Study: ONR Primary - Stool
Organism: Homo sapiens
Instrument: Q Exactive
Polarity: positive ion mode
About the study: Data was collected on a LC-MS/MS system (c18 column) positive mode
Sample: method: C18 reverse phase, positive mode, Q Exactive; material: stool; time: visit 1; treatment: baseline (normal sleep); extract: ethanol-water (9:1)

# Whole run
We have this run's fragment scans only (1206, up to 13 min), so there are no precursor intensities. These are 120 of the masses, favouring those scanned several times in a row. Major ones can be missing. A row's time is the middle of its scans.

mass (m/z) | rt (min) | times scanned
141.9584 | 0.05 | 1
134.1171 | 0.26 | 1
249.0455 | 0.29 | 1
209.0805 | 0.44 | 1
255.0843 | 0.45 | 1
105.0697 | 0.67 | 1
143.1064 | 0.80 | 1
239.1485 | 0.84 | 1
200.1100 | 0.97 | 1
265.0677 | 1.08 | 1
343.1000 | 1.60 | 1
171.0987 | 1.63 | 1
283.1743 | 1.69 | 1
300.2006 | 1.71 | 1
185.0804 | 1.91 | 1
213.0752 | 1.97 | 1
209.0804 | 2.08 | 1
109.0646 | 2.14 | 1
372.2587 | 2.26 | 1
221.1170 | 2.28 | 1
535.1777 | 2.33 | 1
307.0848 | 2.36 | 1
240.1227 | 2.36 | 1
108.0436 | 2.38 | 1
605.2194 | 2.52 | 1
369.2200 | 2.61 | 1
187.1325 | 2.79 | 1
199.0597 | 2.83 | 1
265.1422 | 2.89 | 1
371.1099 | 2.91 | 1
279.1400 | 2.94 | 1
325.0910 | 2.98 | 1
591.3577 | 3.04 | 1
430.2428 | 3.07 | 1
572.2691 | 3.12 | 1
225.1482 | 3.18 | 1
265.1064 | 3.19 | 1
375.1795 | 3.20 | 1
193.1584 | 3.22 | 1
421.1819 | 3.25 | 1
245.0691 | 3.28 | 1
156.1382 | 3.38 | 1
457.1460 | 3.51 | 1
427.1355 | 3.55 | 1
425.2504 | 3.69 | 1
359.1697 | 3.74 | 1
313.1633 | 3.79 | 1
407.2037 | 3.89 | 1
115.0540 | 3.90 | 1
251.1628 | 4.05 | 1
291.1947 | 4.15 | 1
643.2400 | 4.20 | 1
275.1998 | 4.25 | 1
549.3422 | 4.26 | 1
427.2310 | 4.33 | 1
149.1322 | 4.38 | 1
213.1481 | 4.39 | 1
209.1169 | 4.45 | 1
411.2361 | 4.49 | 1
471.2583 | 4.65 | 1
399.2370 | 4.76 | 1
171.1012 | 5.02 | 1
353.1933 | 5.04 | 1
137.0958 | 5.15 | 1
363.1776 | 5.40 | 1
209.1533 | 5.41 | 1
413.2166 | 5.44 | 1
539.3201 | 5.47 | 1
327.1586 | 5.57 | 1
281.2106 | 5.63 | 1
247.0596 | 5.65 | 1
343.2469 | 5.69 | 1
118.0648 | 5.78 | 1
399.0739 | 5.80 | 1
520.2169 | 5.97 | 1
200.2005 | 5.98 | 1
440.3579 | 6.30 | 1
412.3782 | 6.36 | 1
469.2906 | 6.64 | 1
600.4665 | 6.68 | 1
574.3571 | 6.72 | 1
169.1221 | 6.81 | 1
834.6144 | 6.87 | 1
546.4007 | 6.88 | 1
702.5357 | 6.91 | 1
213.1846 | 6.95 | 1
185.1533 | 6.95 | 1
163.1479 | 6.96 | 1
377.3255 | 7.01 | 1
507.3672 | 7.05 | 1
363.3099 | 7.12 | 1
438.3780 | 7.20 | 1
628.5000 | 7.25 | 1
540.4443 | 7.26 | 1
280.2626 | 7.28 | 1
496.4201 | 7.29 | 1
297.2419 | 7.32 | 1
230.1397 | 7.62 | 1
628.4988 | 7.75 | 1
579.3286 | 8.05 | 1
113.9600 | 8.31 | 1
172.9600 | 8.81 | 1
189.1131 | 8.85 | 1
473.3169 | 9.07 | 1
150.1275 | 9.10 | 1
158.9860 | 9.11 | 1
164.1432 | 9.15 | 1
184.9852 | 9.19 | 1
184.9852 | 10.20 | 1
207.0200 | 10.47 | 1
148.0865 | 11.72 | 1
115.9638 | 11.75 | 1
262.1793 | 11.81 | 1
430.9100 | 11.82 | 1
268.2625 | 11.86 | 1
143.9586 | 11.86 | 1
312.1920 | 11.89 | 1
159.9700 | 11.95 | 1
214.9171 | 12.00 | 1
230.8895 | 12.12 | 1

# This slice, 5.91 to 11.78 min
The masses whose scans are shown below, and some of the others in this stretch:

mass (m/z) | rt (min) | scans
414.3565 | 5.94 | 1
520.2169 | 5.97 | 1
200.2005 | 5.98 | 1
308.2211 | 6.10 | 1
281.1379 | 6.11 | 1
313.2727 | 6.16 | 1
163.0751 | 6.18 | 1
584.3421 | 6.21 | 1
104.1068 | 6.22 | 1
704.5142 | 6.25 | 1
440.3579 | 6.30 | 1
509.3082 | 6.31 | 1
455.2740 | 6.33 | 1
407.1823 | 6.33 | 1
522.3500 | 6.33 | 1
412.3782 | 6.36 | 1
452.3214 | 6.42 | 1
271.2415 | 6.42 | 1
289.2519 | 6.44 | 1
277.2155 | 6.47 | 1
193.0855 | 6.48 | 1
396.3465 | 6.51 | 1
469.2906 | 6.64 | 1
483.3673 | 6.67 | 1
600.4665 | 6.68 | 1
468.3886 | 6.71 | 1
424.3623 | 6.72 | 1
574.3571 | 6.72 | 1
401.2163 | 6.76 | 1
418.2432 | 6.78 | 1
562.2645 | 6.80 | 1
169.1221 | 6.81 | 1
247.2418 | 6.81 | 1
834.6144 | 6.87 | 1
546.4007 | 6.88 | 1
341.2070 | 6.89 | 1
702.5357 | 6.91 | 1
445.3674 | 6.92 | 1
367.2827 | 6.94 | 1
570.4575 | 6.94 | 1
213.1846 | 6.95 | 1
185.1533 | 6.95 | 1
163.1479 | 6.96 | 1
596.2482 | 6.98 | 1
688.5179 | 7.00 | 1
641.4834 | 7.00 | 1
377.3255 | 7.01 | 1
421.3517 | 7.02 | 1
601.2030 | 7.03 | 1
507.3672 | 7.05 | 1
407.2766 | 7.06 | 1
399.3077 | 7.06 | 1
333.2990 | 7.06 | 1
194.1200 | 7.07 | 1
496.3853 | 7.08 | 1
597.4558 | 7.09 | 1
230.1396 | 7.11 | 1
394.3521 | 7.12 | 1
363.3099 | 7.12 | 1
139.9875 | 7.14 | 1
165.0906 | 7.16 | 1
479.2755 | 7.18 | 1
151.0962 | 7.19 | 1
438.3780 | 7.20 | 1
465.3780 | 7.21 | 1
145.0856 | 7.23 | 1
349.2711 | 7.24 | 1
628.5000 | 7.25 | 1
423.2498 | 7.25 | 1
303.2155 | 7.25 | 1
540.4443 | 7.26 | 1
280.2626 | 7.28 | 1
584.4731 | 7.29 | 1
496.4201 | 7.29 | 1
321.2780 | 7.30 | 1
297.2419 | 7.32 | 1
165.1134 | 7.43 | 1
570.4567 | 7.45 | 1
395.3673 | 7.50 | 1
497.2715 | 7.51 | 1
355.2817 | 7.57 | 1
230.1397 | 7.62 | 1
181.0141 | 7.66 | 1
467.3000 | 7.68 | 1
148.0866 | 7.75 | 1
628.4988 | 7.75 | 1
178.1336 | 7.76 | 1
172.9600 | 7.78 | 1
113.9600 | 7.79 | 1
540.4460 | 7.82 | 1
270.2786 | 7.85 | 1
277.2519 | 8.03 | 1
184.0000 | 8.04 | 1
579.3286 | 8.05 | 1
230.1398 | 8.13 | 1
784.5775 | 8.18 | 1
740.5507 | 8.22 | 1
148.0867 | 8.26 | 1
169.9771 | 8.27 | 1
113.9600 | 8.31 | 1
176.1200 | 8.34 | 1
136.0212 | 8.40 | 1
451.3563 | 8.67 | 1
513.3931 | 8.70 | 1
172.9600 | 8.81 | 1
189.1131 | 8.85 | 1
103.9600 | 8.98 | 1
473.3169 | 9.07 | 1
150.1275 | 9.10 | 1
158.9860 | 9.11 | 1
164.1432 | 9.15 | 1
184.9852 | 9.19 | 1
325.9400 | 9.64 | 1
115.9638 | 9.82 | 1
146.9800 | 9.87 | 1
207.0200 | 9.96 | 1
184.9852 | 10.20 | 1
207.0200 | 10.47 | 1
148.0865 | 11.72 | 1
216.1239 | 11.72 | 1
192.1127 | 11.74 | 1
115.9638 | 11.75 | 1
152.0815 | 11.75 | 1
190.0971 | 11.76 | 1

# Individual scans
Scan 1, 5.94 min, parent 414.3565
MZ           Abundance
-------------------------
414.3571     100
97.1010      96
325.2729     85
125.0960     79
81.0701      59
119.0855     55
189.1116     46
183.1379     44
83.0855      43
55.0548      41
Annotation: Formula only (level 4): ion C24H48NO4+; adduct uncertain.
Fragment ions: 414.3571: precursor; 325.2729: C20H37O3+ loss of C4H11NO; 189.1116: C9H17O4+; 183.1379: C11H19O2+; 125.0960: C8H13O+; 119.0855: C9H11+; 97.1010: C7H13+; 83.0855: C6H11+; 81.0701: C6H9+; 55.0548: C4H7+

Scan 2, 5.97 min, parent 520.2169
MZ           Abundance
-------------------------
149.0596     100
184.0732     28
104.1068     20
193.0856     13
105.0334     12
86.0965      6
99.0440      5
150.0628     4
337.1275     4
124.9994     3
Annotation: Ion C26H34NO10+, likely [M+NH4]+ of C26H30O10; structure open. (p = 0.96). Likely class: Benzene and substituted derivatives.
Ranked candidates for C26H30O10 [M+NH4]+: O=C(CCC(=O)OCCOCCOC(=O)c1ccccc1)OCCOCCOC(=O)c1ccccc1 (in silico) 0.23; not listed 0.77
Fragment ions: 193.0856: C11H13O3+; 149.0596: C9H9O2+; 105.0334: C7H5O+; 99.0440: C5H7O2+

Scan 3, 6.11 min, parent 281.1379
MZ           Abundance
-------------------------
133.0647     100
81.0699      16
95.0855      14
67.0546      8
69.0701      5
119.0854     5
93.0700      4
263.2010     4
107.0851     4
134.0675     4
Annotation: Ion C15H21O5+, likely [M+H]+ of C15H20O5; structure open. (p = 0.83).
Fragment ions: 133.0647: C9H9O+; 119.0854: C9H11+; 95.0855: C7H11+; 93.0700: C7H9+; 81.0699: C6H9+; 69.0701: C5H9+; 67.0546: C5H7+

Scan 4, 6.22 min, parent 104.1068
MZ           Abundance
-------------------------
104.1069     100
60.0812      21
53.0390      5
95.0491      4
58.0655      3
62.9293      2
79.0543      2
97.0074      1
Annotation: Likely Choline, C[N+](C)(C)CCO (C5H14NO, [M]+). (p = 0.88). Likely class: Organonitrogen compounds.
Ranked candidates for C5H14NO [M]+: Choline, C[N+](C)(C)CCO 0.88; not listed 0.12
Fragment ions: 104.1069: precursor; 60.0812: C3H10N+ protonated trimethylamine; 58.0655: C3H8N+ dimethyliminium; 53.0390: C4H5+

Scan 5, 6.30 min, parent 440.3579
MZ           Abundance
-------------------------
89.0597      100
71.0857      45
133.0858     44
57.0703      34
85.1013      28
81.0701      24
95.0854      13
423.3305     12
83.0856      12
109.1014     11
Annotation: Ion C22H50NO7+, likely [M+NH4]+ of C22H46O7; structure open. (p = 0.95). Likely class: Organooxygen compounds.
Ranked candidates for C22H46O7 [M+NH4]+: CCCCCCCCCCOCCOCCOCCOCCOCCOCCO 0.43; CC(C)CCCCCCCOCCOCCOCCOCCOCCOCCO 0.04; not listed 0.53
Fragment ions: 423.3305: C22H47O7+ loss of NH3; 133.0858: C6H13O3+; 109.1014: C8H13+; 95.0854: C7H11+; 89.0597: C4H9O2+; 85.1013: C6H13+; 83.0856: C6H11+; 81.0701: C6H9+; 71.0857: C5H11+; 57.0703: C4H9+

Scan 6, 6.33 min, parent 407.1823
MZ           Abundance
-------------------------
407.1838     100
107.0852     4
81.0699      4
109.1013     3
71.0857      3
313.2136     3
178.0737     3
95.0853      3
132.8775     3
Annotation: Ion formula probably C20H32KO6+. Another ion of the same compound would help confirm this. (p = 0.60).
Fragment ions: 407.1838: precursor; 109.1013: C8H13+; 107.0852: C8H11+; 95.0853: C7H11+; 81.0699: C6H9+; 71.0857: C5H11+

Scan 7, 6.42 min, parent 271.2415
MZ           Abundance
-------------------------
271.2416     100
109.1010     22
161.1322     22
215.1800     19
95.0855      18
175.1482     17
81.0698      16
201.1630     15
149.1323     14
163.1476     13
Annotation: Ion formula C20H31+; adduct and structure open. (p = 1.00).
Fragment ions: 271.2416: precursor; 215.1800: C16H23+ loss of C4H8; 201.1630: C15H21+ loss of C5H10; 175.1482: C13H19+ loss of C7H12; 163.1476: C12H19+; 161.1322: C12H17+; 149.1323: C11H17+; 109.1010: C8H13+; 95.0855: C7H11+; 81.0698: C6H9+

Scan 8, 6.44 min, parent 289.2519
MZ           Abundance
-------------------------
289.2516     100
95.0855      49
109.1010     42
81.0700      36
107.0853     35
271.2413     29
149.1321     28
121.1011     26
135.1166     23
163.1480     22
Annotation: Formula only (level 4): ion C20H33O+; adduct uncertain.
Fragment ions: 289.2516: precursor; 271.2413: C20H31+ loss of H2O; 163.1480: C12H19+; 149.1321: C11H17+; 135.1166: C10H15+; 121.1011: C9H13+; 109.1010: C8H13+; 107.0853: C8H11+; 95.0855: C7H11+; 81.0700: C6H9+

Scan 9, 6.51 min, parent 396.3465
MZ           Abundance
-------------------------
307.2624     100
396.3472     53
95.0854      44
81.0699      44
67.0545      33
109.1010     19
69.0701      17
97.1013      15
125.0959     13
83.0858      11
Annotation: Ion C24H46NO3+, likely [M]+ of C24H46NO3; structure open. (p = 0.73).
Fragment ions: 396.3472: precursor; 307.2624: C20H35O2+ loss of C4H11NO; 125.0959: C8H13O+; 109.1010: C8H13+; 97.1013: C7H13+; 95.0854: C7H11+; 83.0858: C6H11+; 81.0699: C6H9+; 69.0701: C5H9+; 67.0545: C5H7+

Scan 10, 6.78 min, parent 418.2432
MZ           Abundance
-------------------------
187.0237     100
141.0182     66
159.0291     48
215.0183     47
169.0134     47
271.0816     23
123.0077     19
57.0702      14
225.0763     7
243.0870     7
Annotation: Ion C20H36NO8+, likely [M+NH4]+ of C20H32O8; structure open. (p = 0.97). Likely class: Carboxylic acids and derivatives.
Fragment ions: 243.0870: C11H15O6+; 225.0763: C11H13O5+; 215.0183: C8H7O7+; 187.0237: C7H7O6+; 169.0134: C7H5O5+; 159.0291: C6H7O5+; 141.0182: C6H5O4+; 57.0702: C4H9+

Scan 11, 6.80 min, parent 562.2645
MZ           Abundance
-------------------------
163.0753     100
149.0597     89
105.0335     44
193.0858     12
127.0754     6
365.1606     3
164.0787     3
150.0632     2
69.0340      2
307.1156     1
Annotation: Ion C29H40NO10+, likely [M+NH4]+ of C29H36O10; structure open. (p = 0.90). Likely class: Benzene and substituted derivatives.
Fragment ions: 193.0858: C11H13O3+; 163.0753: C10H11O2+; 149.0597: C9H9O2+; 127.0754: C7H11O2+; 105.0335: C7H5O+

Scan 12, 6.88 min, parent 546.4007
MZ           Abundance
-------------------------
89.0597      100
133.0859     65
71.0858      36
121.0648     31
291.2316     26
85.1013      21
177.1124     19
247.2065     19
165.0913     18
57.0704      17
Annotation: Ion C29H56NO8+, likely [M+NH4]+ of C29H52O8; structure open. (p = 0.98). Likely class: Phenol ethers.
Ranked candidates for C29H52O8 [M+NH4]+: CCCCCCCCCc1ccc(OCCOCCOCCOCCOCCOCCOCCO)cc1 0.49; CCCCCCC(C)(C)c1ccc(OCCOCCOCCOCCOCCOCCOCCO)cc1 0.06; CCC(C)CCC(CC)c1ccc(OCCOCCOCCOCCOCCOCCOCCO)cc1 0.05; CC(C)CCCCCCc1ccc(OCCOCCOCCOCCOCCOCCOCCO)cc1 0.03; not listed 0.37
Fragment ions: 291.2316: C19H31O2+; 165.0913: C10H13O2+; 121.0648: C8H9O+; 85.1013: C6H13+; 71.0858: C5H11+; 57.0704: C4H9+

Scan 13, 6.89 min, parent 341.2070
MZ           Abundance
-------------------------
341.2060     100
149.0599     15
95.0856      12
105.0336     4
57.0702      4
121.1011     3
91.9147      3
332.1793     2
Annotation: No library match. Formula candidates: C17H29N2O5+, score 0.34; C15H34O6P+, score 0.10. Small ions: 121.1011 C9H13+, 95.0856 C7H11+, 57.0702 C4H9+.

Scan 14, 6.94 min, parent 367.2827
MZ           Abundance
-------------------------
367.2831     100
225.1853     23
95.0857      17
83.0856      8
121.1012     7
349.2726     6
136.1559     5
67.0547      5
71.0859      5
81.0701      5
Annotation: Ion formula probably C22H39O4+. (p = 0.61).
Fragment ions: 367.2831: precursor; 349.2726: C22H37O3+ loss of H2O; 225.1853: C14H25O2+; 121.1012: C9H13+; 95.0857: C7H11+; 83.0856: C6H11+; 81.0701: C6H9+; 71.0859: C5H11+; 67.0547: C5H7+

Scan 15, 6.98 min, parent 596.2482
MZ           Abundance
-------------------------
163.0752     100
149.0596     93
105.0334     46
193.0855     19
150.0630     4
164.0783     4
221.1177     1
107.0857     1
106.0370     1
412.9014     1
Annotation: Ion C32H38NO10+, likely [M+NH4]+ of C32H34O10; structure open. (p = 0.90).
Fragment ions: 193.0855: C11H13O3+; 163.0752: C10H11O2+; 149.0596: C9H9O2+; 105.0334: C7H5O+

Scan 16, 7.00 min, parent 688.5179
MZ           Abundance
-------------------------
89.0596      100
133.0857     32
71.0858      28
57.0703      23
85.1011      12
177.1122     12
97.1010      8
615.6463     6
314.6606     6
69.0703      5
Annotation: [M+NH4]+ of C34H70O12; a weak lead is CCCCCCCCCCCCOCCOCCOCCOCCOCCOCCOCCOCCOCCOCCOCCO or something close to it. (p = 0.56). Likely class: Organooxygen compounds.
Fragment ions: 177.1122: C8H17O4+; 133.0857: C6H13O3+; 97.1010: C7H13+; 89.0596: C4H9O2+; 85.1011: C6H13+; 71.0858: C5H11+; 69.0703: C5H9+; 57.0703: C4H9+

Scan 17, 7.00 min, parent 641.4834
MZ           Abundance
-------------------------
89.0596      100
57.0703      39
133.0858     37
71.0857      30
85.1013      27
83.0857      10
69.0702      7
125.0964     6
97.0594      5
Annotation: Ion formula C33H69O11+; adduct and structure open. (p = 0.99). Likely class: Organooxygen compounds.
Fragment ions: 133.0858: C6H13O3+; 125.0964: C8H13O+; 89.0596: C4H9O2+; 85.1013: C6H13+; 83.0857: C6H11+; 71.0857: C5H11+; 69.0702: C5H9+; 57.0703: C4H9+

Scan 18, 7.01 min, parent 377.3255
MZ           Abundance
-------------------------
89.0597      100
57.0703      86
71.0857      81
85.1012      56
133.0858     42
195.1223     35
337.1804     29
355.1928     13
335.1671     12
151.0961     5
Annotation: [M+H]+ of C21H44O5; a weak lead is 2-[2-[2-(2-tridecoxyethoxy)ethoxy]ethoxy]ethanol, CCCCCCCCCCCCCOCCOCCOCCOCCO or something close to it. (p = 0.57).
Fragment ions: 195.1223: C8H19O5+; 151.0961: C6H15O4+; 85.1012: C6H13+; 71.0857: C5H11+; 57.0703: C4H9+

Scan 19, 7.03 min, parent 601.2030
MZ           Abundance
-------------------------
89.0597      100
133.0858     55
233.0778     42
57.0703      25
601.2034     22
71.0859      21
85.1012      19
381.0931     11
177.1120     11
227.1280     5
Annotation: Elutes with scan 15, and together they fit one molecule, C32H34O10, as [M+NH4]+ there and [M+Na]+ here. The ion is then C32H34NaO10+.
Fragment ions: 601.2034: precursor; 381.0931: C19H18NaO7+; 233.0778: C11H14NaO4+; 227.1280: C12H19O4+; 177.1120: C8H17O4+; 133.0858: C6H13O3+; 89.0597: C4H9O2+; 85.1012: C6H13+; 71.0859: C5H11+; 57.0703: C4H9+

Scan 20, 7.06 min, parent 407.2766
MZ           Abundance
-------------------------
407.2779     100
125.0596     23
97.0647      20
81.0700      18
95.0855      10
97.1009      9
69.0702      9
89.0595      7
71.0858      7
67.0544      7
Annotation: Ion formula probably C22H40NaO5+. Another ion of the same compound would help confirm this. (p = 0.59).
Fragment ions: 407.2779: precursor; 125.0596: C7H9O2+; 97.1009: C7H13+; 97.0647: C6H9O+; 95.0855: C7H11+; 81.0700: C6H9+; 71.0858: C5H11+; 69.0702: C5H9+; 67.0544: C5H7+

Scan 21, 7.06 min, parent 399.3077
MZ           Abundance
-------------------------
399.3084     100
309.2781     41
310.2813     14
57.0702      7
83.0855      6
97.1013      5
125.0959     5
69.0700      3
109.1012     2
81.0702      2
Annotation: Elutes with scan 18, and the two masses fit one molecule, C21H44O5, as [M+H]+ there and [M+Na]+ here. [M+Na]+ of C21H44O5; a weak lead is 2-[2-[2-(2-tridecoxyethoxy)ethoxy]ethoxy]ethanol, CCCCCCCCCCCCCOCCOCCOCCOCCO or something close to it. (p = 0.52). Likely class: Organooxygen compounds. Another ion of the same compound would help confirm this.
Fragment ions: 399.3084: precursor; 309.2781: C20H37O2+; 125.0959: C8H13O+; 109.1012: C8H13+; 97.1013: C7H13+; 83.0855: C6H11+; 81.0702: C6H9+; 69.0700: C5H9+; 57.0702: C4H9+

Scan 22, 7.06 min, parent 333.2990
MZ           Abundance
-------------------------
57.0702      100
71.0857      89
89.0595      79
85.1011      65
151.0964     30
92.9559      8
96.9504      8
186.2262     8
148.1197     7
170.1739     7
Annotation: [M+H]+ of C19H40O4; a weak lead is 2-[2-(2-tridecoxyethoxy)ethoxy]ethanol, CCCCCCCCCCCCCOCCOCCOCCO or something close to it. (p = 0.62). Likely class: Organooxygen compounds.
Fragment ions: 151.0964: C6H15O4+; 85.1011: C6H13+; 71.0857: C5H11+; 57.0702: C4H9+

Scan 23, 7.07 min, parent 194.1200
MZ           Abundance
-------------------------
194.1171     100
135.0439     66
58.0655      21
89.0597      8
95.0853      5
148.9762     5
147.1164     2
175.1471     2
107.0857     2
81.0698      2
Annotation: Ion C11H16NO2+, likely [M+H]+ of C11H15NO2; structure open. (p = 0.85).
Ranked candidates for C11H15NO2 [M+H]+: Butyl 4-aminobenzoate, CCCCOC(=O)c1ccc(N)cc1 0.17; pentyl pyridine-4-carboxylate, CCCCCOC(=O)c1ccncc1 0.04; not listed 0.79
Fragment ions: 194.1171: precursor; 135.0439: C8H7O2+ loss of C3H9N; 95.0853: C7H11+ loss of C4H5NO2; 58.0655: C3H8N+

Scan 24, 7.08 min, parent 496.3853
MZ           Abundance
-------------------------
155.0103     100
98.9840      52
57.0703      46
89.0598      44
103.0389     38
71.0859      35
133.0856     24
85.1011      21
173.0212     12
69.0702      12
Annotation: Ion C25H54NO8+, likely [M+NH4]+ of C25H50O8; structure open. (p = 0.79).
Ranked candidates for C25H50O8 [M+NH4]+: CCCCCCCCCCCCCOCCOCCOCCOCCOCCOCC(=O)O 0.11; CCCCCCCCCCCCCOC(=O)COCCOCCOCCOCCOCCO (in silico) 0.07; not listed 0.82
Fragment ions: 133.0856: C6H13O3+; 103.0389: C4H7O3+; 89.0598: C4H9O2+; 85.1011: C6H13+; 71.0859: C5H11+; 69.0702: C5H9+; 57.0703: C4H9+

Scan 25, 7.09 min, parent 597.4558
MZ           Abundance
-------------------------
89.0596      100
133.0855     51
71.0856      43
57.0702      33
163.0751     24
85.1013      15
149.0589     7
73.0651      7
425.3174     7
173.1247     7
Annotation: Ion C31H65O10+, likely [M+H]+ of C31H64O10; structure open. (p = 0.94). Likely class: Organooxygen compounds.
Ranked candidates for C31H64O10 [M+H]+: CCCCCCCCCCCCCOCCOCCOCCOCCOCCOCCOCCOCCOCCO 0.29; CC(C)CCCCCCCCCCOCCOCCOCCOCCOCCOCCOCCOCCOCCO 0.06; CCCCCCCCCCC(C)COCCOCCOCCOCCOCCOCCOCCOCCOCCO 0.03; not listed 0.62
Fragment ions: 163.0751: C10H11O2+; 149.0589: C9H9O2+; 133.0855: C6H13O3+; 89.0596: C4H9O2+; 85.1013: C6H13+; 73.0651: C4H9O+; 71.0856: C5H11+; 57.0702: C4H9+

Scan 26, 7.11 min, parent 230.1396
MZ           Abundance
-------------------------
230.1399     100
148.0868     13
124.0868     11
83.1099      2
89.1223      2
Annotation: Ion formula probably C12H16N5+. (p = 0.81).
Fragment ions: 230.1399: precursor; 148.0868: C8H10N3+ loss of C4H6N2; 124.0868: C6H10N3+

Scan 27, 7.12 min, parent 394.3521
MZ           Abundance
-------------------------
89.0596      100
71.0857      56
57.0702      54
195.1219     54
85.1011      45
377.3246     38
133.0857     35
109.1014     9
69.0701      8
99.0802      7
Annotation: Ion C21H48NO5+, likely [M+NH4]+ of C21H44O5; structure open. (p = 0.97).
Fragment ions: 377.3246: C21H45O5+ loss of NH3; 195.1219: C8H19O5+; 109.1014: C8H13+; 99.0802: C6H11O+; 85.1011: C6H13+; 71.0857: C5H11+; 69.0701: C5H9+; 57.0702: C4H9+

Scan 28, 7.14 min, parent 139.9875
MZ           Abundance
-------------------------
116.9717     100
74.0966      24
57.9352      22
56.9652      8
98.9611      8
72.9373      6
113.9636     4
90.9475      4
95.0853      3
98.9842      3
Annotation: Likely inorganic or metal-containing ion. (p = 0.80)

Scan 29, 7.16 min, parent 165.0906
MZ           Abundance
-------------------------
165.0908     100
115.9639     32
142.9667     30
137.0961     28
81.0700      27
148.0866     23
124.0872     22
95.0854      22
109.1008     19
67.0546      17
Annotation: Ion C10H13O2+, likely [M+H]+ of C10H12O2; structure open. (p = 0.70).
Ranked candidates for C10H12O2 [M+H]+: CC1=C2CCC(C)C=C2OC1=O 0.10; 2,4,6-trimethylbenzoic acid, Cc1cc(C)c(C(=O)O)c(C)c1 0.08; 3,5,5-trimethyl-4H-cyclopenta[b]furan-2-one, CC1=C2CC(C)(C)C=C2OC1=O 0.04; 3,7-dimethyl-5,6-dihydro-4H-1-benzofuran-2-one, CC1=C2OC(=O)C(C)=C2CCC1 0.03; not listed 0.75
Fragment ions: 165.0908: precursor; 137.0961: C9H13O+ loss of CO; 109.1008: C8H13+ loss of C2O2; 95.0854: C7H11+ loss of C3H2O2; 81.0700: C6H9+ loss of C4H4O2; 67.0546: C5H7+ loss of C5H6O2

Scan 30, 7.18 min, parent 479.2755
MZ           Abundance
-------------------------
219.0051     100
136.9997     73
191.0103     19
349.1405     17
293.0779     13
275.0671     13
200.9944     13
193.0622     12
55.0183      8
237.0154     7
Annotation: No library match. Formula candidates: C23H44O8P+, score 0.73; C28H40NaO5+, score 0.10. If right, neutral C23H43O8P, [M+H]+. Assuming C23H44O8P+: peaks explained: 349.1405 C15H26O7P+, 293.0779 C11H18O7P+, 237.0154 C7H10O7P+, 219.0051 C7H8O6P+, 200.9944 C7H6O5P+, 193.0622 C7H14O4P+, 191.0103 C6H8O5P+, 136.9997 C3H6O4P+, 55.0183 C3H3O+.

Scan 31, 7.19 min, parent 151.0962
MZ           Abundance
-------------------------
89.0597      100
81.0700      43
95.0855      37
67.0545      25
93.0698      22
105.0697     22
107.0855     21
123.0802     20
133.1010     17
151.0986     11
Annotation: Tentatively Triethylene glycol, OCCOCCOCCO (C6H14O4, [M+H]+).

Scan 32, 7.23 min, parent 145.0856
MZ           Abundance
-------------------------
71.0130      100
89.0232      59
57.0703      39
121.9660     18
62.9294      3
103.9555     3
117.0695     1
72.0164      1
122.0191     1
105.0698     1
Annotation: Ion C7H13O3+, likely [M+H]+ of C7H12O3; structure open. (p = 0.99).
Ranked candidates for C7H12O3 [M+H]+: butyl 3-oxopropanoate, CCCCOC(=O)CC=O 0.45; not listed 0.55
Fragment ions: 89.0232: C3H5O3+ loss of C4H8; 71.0130: C3H3O2+ loss of C4H10O; 57.0703: C4H9+ loss of C3H4O3

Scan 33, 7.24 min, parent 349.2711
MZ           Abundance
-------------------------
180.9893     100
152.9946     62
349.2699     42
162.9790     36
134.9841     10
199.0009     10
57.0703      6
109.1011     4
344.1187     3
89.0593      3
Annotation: Ion formula probably C20H38NaO3+. Another ion of the same compound would help confirm this.

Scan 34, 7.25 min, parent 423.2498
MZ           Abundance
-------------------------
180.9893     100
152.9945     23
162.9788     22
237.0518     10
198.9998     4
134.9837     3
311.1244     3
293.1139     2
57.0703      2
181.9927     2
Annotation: Tentatively dibutyl 2-dibutoxyphosphorylbutanedioate, CCCCOC(=O)CC(C(=O)OCCCC)P(=O)(OCCCC)OCCCC (C20H39O7P, [M+H]+). (p = 0.63).
Ranked candidates for C20H39O7P [M+H]+: dibutyl 2-dibutoxyphosphorylbutanedioate, CCCCOC(=O)CC(C(=O)OCCCC)P(=O)(OCCCC)OCCCC 0.63; not listed 0.37
Fragment ions: 237.0518: C8H14O6P+; 198.9998: C4H8O7P+; 180.9893: C4H6O6P+; 162.9788: C4H4O5P+; 152.9945: C3H6O5P+

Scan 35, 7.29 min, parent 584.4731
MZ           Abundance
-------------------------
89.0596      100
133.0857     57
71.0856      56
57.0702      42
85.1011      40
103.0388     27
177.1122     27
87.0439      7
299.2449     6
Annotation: Ion C30H66NO9+, likely [M+NH4]+ of C30H62O9; structure open. (p = 0.97). Likely class: Organooxygen compounds.
Ranked candidates for C30H62O9 [M+NH4]+: CCCCCCCCCCCCCCOCCOCCOCCOCCOCCOCCOCCOCCO 0.50; not listed 0.50
Fragment ions: 177.1122: C8H17O4+; 133.0857: C6H13O3+; 103.0388: C4H7O3+; 89.0596: C4H9O2+; 87.0439: C4H7O2+; 85.1011: C6H13+; 71.0856: C5H11+; 57.0702: C4H9+

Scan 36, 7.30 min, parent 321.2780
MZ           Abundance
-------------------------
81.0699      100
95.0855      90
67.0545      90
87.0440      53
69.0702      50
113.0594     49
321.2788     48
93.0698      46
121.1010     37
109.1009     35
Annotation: Ion formula C21H37O2+; adduct and structure open. (p = 1.00).
Fragment ions: 321.2788: precursor; 121.1010: C9H13+; 113.0594: C6H9O2+; 109.1009: C8H13+; 95.0855: C7H11+; 93.0698: C7H9+; 87.0440: C4H7O2+; 81.0699: C6H9+; 69.0702: C5H9+; 67.0545: C5H7+

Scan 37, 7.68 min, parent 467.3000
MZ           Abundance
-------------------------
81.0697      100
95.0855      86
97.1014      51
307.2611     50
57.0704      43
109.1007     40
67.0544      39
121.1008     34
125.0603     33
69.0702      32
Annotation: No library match. Formula candidates: C26H43O7+, score 0.54. If right, neutral C26H42O7, [M+H]+. Assuming C26H43O7+: assigned product ions: 125.0603 C7H9O2+, 121.1008 C9H13+, 109.1007 C8H13+, 97.1014 C7H13+, 95.0855 C7H11+, 81.0697 C6H9+, 69.0702 C5H9+, 67.0544 C5H7+, 57.0704 C4H9+.

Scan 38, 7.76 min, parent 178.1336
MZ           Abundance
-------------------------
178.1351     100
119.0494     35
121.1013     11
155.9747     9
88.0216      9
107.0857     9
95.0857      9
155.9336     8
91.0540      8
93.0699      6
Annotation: Ion formula probably C10H16N3+. A better scan would help confirm this.

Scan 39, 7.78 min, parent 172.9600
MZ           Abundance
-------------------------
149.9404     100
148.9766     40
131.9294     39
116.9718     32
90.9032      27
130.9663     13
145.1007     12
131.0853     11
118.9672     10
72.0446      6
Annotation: Likely inorganic or metal-containing ion. (p = 0.80)

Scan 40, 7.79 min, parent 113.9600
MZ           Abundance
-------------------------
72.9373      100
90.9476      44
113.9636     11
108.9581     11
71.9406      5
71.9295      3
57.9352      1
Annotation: Likely inorganic or metal-containing ion. (p = 0.80)

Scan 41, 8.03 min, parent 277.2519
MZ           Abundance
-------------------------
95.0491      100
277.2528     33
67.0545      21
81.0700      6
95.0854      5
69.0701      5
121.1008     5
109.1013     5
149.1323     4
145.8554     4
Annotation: Ion formula C19H33O+; adduct and structure open. (p = 1.00).
Fragment ions: 277.2528: precursor; 149.1323: C11H17+; 121.1008: C9H13+; 109.1013: C8H13+; 95.0854: C7H11+; 95.0491: C6H7O+; 81.0700: C6H9+; 69.0701: C5H9+; 67.0545: C5H7+

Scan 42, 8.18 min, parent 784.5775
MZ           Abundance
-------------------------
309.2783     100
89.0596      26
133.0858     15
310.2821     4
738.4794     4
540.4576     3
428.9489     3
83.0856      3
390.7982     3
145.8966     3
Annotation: Ion C40H82NO13+, likely [M+NH4]+ of C40H78O13; structure open. (p = 0.96).
Ranked candidates for C40H78O13 [M+NH4]+: CCCCCCCCC=CCCCCCCCC(=O)OCCOCCOCCOCCOCCOCCOCCOCCOCCOCCOCCO (in silico) 0.20; not listed 0.80
Fragment ions: 309.2783: C20H37O2+; 133.0858: C6H13O3+; 89.0596: C4H9O2+

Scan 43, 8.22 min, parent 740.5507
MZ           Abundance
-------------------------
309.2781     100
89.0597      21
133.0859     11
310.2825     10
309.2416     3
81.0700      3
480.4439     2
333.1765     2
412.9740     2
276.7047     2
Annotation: Ion C38H78NO12+, likely [M+NH4]+ of C38H74O12; structure open. (p = 0.98).
Ranked candidates for C38H74O12 [M+NH4]+: CCCCCCCCC=CCCCCCCCC(=O)OCCOCCOCCOCCOCCOCCOCCOCCOCCOCCO (in silico) 0.22; not listed 0.78
Fragment ions: 309.2781: C20H37O2+; 133.0859: C6H13O3+; 89.0597: C4H9O2+

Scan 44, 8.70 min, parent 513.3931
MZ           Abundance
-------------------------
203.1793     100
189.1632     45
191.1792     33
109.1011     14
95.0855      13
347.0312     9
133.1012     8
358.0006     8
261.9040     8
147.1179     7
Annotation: Ion formula C33H53O4+; adduct and structure open. (p = 1.00). Likely class: Prenol lipids.
Fragment ions: 203.1793: C15H23+; 191.1792: C14H23+; 189.1632: C14H21+; 133.1012: C10H13+; 109.1011: C8H13+; 95.0855: C7H11+

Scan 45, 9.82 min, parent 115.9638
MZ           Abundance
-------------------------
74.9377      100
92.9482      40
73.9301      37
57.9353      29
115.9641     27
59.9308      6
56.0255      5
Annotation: Likely inorganic or metal-containing ion. (p = 0.80)

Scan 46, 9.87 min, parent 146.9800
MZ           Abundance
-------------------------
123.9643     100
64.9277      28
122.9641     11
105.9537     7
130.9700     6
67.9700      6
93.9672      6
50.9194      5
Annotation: Likely inorganic or metal-containing ion. (p = 0.80)

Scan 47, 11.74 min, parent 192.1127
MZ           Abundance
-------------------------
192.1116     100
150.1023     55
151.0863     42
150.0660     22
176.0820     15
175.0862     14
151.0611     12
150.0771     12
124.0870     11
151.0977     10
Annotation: Ion formula C10H14N3O+; adduct and structure open. (p = 0.98).
Fragment ions: 192.1116: precursor; 176.0820: C9H10N3O+ loss of CH4; 175.0862: C10H11N2O+ loss of NH3; 151.0863: C8H11N2O+ loss of C2H3N; 150.1023: C8H12N3+ loss of C2H2O; 150.0660: C7H8N3O+ loss of C3H6; 124.0870: C6H10N3+ loss of C4H4O

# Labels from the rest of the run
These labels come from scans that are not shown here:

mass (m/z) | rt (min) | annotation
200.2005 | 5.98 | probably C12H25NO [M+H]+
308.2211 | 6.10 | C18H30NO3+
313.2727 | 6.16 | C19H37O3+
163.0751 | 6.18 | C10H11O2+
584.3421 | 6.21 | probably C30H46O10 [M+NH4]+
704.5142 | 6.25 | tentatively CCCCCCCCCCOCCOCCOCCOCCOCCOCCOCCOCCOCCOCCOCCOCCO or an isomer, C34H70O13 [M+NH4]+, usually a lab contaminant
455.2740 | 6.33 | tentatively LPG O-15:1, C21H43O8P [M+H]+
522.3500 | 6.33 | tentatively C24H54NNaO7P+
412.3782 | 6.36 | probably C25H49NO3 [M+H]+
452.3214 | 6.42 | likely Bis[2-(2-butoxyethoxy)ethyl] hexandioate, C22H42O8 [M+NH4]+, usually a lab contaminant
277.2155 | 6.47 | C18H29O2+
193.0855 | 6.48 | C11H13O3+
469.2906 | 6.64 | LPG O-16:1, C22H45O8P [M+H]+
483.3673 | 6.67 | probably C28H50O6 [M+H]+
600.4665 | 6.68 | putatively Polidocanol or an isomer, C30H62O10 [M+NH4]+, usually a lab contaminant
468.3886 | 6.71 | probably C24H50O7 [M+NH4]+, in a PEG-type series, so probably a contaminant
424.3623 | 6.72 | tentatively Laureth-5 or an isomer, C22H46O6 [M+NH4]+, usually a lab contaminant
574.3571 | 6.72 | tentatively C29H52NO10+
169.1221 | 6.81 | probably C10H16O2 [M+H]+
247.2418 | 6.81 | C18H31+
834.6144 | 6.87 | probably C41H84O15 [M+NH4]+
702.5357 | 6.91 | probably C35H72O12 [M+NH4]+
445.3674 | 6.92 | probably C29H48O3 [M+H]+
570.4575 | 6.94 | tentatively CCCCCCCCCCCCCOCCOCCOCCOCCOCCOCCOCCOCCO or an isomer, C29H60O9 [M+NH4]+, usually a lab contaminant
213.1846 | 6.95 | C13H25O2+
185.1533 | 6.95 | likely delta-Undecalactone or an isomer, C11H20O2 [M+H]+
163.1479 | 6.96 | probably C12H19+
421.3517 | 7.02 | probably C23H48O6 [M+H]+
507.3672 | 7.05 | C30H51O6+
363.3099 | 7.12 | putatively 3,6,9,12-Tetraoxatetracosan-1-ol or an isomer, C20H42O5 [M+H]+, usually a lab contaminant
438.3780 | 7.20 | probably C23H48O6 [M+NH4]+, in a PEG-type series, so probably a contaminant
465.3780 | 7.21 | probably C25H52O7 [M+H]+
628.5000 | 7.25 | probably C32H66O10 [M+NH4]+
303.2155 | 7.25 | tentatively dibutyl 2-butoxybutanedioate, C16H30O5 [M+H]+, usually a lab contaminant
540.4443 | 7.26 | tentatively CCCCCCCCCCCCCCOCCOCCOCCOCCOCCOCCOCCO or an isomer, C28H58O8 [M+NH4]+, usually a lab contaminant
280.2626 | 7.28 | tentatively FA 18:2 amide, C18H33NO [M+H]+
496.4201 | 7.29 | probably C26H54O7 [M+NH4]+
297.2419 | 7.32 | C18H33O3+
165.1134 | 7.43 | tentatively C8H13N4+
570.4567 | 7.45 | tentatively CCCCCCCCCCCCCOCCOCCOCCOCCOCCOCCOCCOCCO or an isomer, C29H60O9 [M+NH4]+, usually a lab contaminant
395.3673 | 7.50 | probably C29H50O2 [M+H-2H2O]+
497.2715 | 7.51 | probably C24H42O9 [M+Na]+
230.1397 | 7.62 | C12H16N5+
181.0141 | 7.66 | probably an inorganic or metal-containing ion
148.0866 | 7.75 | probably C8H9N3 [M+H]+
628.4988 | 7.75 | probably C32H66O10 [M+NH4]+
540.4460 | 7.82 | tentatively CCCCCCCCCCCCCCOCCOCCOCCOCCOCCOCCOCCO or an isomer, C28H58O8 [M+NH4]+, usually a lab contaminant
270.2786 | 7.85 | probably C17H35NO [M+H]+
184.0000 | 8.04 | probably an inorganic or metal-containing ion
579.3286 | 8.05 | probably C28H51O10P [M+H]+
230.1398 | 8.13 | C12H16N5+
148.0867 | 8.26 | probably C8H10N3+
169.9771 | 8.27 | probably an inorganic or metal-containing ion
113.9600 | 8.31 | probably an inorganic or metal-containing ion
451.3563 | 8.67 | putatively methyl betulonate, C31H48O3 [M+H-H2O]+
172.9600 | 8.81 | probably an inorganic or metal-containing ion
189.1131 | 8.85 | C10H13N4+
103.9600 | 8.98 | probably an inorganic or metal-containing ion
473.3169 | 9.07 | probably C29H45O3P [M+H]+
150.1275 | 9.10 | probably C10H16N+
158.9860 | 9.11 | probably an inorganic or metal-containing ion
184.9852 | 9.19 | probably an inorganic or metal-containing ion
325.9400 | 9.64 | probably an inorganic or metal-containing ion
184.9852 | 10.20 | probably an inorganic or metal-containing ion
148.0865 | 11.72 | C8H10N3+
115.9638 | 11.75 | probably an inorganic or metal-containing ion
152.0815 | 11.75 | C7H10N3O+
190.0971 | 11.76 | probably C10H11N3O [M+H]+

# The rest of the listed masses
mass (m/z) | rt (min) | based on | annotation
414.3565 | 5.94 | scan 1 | C24H48NO4+
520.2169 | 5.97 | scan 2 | probably C26H30O10 [M+NH4]+
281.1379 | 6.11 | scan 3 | probably C15H20O5 [M+H]+
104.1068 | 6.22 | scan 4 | likely Choline, C5H14NO [M]+
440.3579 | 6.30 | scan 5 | probably C22H46O7 [M+NH4]+
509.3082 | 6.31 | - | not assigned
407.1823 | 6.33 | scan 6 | tentatively C20H32KO6+
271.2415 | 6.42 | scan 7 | C20H31+
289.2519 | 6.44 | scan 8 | C20H33O+
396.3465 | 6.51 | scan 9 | probably C24H46NO3 [M]+
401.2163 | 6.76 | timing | probably [M+H]+ of the molecule that gives 418.2432 (C20H32O8)
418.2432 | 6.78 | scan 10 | probably C20H32O8 [M+NH4]+
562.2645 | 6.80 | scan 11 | probably C29H36O10 [M+NH4]+
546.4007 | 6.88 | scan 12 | probably C29H52O8 [M+NH4]+
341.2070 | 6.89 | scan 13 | not assigned
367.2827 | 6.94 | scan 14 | tentatively C22H39O4+
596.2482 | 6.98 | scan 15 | probably C32H34O10 [M+NH4]+
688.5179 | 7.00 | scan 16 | tentatively CCCCCCCCCCCCOCCOCCOCCOCCOCCOCCOCCOCCOCCOCCOCCO or an isomer, C34H70O12 [M+NH4]+, usually a lab contaminant
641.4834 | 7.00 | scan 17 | C33H69O11+
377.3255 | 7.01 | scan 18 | tentatively 2-[2-[2-(2-tridecoxyethoxy)ethoxy]ethoxy]ethanol or an isomer, C21H44O5 [M+H]+, usually a lab contaminant
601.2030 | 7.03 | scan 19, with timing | probably [M+Na]+ of the molecule that gives 596.2482 (C32H34O10)
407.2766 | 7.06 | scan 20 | tentatively C22H40NaO5+
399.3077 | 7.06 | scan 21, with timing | probably [M+Na]+ of the molecule that gives 377.3255 (C21H44O5), usually a lab contaminant
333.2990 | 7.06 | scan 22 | tentatively 2-[2-(2-tridecoxyethoxy)ethoxy]ethanol or an isomer, C19H40O4 [M+H]+, usually a lab contaminant
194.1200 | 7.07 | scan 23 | probably C11H15NO2 [M+H]+
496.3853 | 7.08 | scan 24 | probably C25H50O8 [M+NH4]+
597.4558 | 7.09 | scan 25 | probably C31H64O10 [M+H]+
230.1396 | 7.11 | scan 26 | tentatively C12H16N5+
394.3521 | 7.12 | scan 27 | probably C21H44O5 [M+NH4]+, in a PEG-type series, so probably a contaminant
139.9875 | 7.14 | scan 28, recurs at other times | probably an inorganic or metal-containing ion (perhaps background, or a peak's tail)
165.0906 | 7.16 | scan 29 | probably C10H12O2 [M+H]+
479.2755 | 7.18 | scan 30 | not assigned
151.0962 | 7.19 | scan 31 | tentatively Triethylene glycol, C6H14O4 [M+H]+, usually a lab contaminant
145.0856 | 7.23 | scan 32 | probably C7H12O3 [M+H]+
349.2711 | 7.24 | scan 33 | tentatively C20H38NaO3+
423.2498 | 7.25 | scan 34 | tentatively dibutyl 2-dibutoxyphosphorylbutanedioate, C20H39O7P [M+H]+, usually a lab contaminant
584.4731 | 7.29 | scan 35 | probably C30H62O9 [M+NH4]+
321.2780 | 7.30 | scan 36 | C21H37O2+
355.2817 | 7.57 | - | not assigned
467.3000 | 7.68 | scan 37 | not assigned
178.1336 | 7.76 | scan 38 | tentatively C10H16N3+
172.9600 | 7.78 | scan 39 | probably an inorganic or metal-containing ion
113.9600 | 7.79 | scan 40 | probably an inorganic or metal-containing ion
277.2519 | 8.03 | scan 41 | C19H33O+
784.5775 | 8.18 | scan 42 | probably C40H78O13 [M+NH4]+
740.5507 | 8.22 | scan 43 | probably C38H74O12 [M+NH4]+
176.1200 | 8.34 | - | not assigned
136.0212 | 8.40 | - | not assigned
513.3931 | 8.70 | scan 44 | C33H53O4+
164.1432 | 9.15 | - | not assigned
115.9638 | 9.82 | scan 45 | probably an inorganic or metal-containing ion
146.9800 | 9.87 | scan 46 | probably an inorganic or metal-containing ion
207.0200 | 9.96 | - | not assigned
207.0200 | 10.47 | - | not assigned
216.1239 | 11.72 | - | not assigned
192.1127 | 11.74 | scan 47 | C10H14N3O+

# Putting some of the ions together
- At 6.78 min, 2 masses probably come from one molecule, C20H32O8: 418.2432 [M+NH4]+ and 401.2163 [M+H]+.
- At 6.98 min, 2 masses probably come from one molecule, C32H34O10: 596.2482 [M+NH4]+ and 601.2030 [M+Na]+.
- At 7.01 min, 2 masses probably come from one molecule, tentatively 2-[2-[2-(2-tridecoxyethoxy)ethoxy]ethoxy]ethanol or an isomer (C21H44O5), usually a lab contaminant: 377.3255 [M+H]+ and 399.3077 [M+Na]+.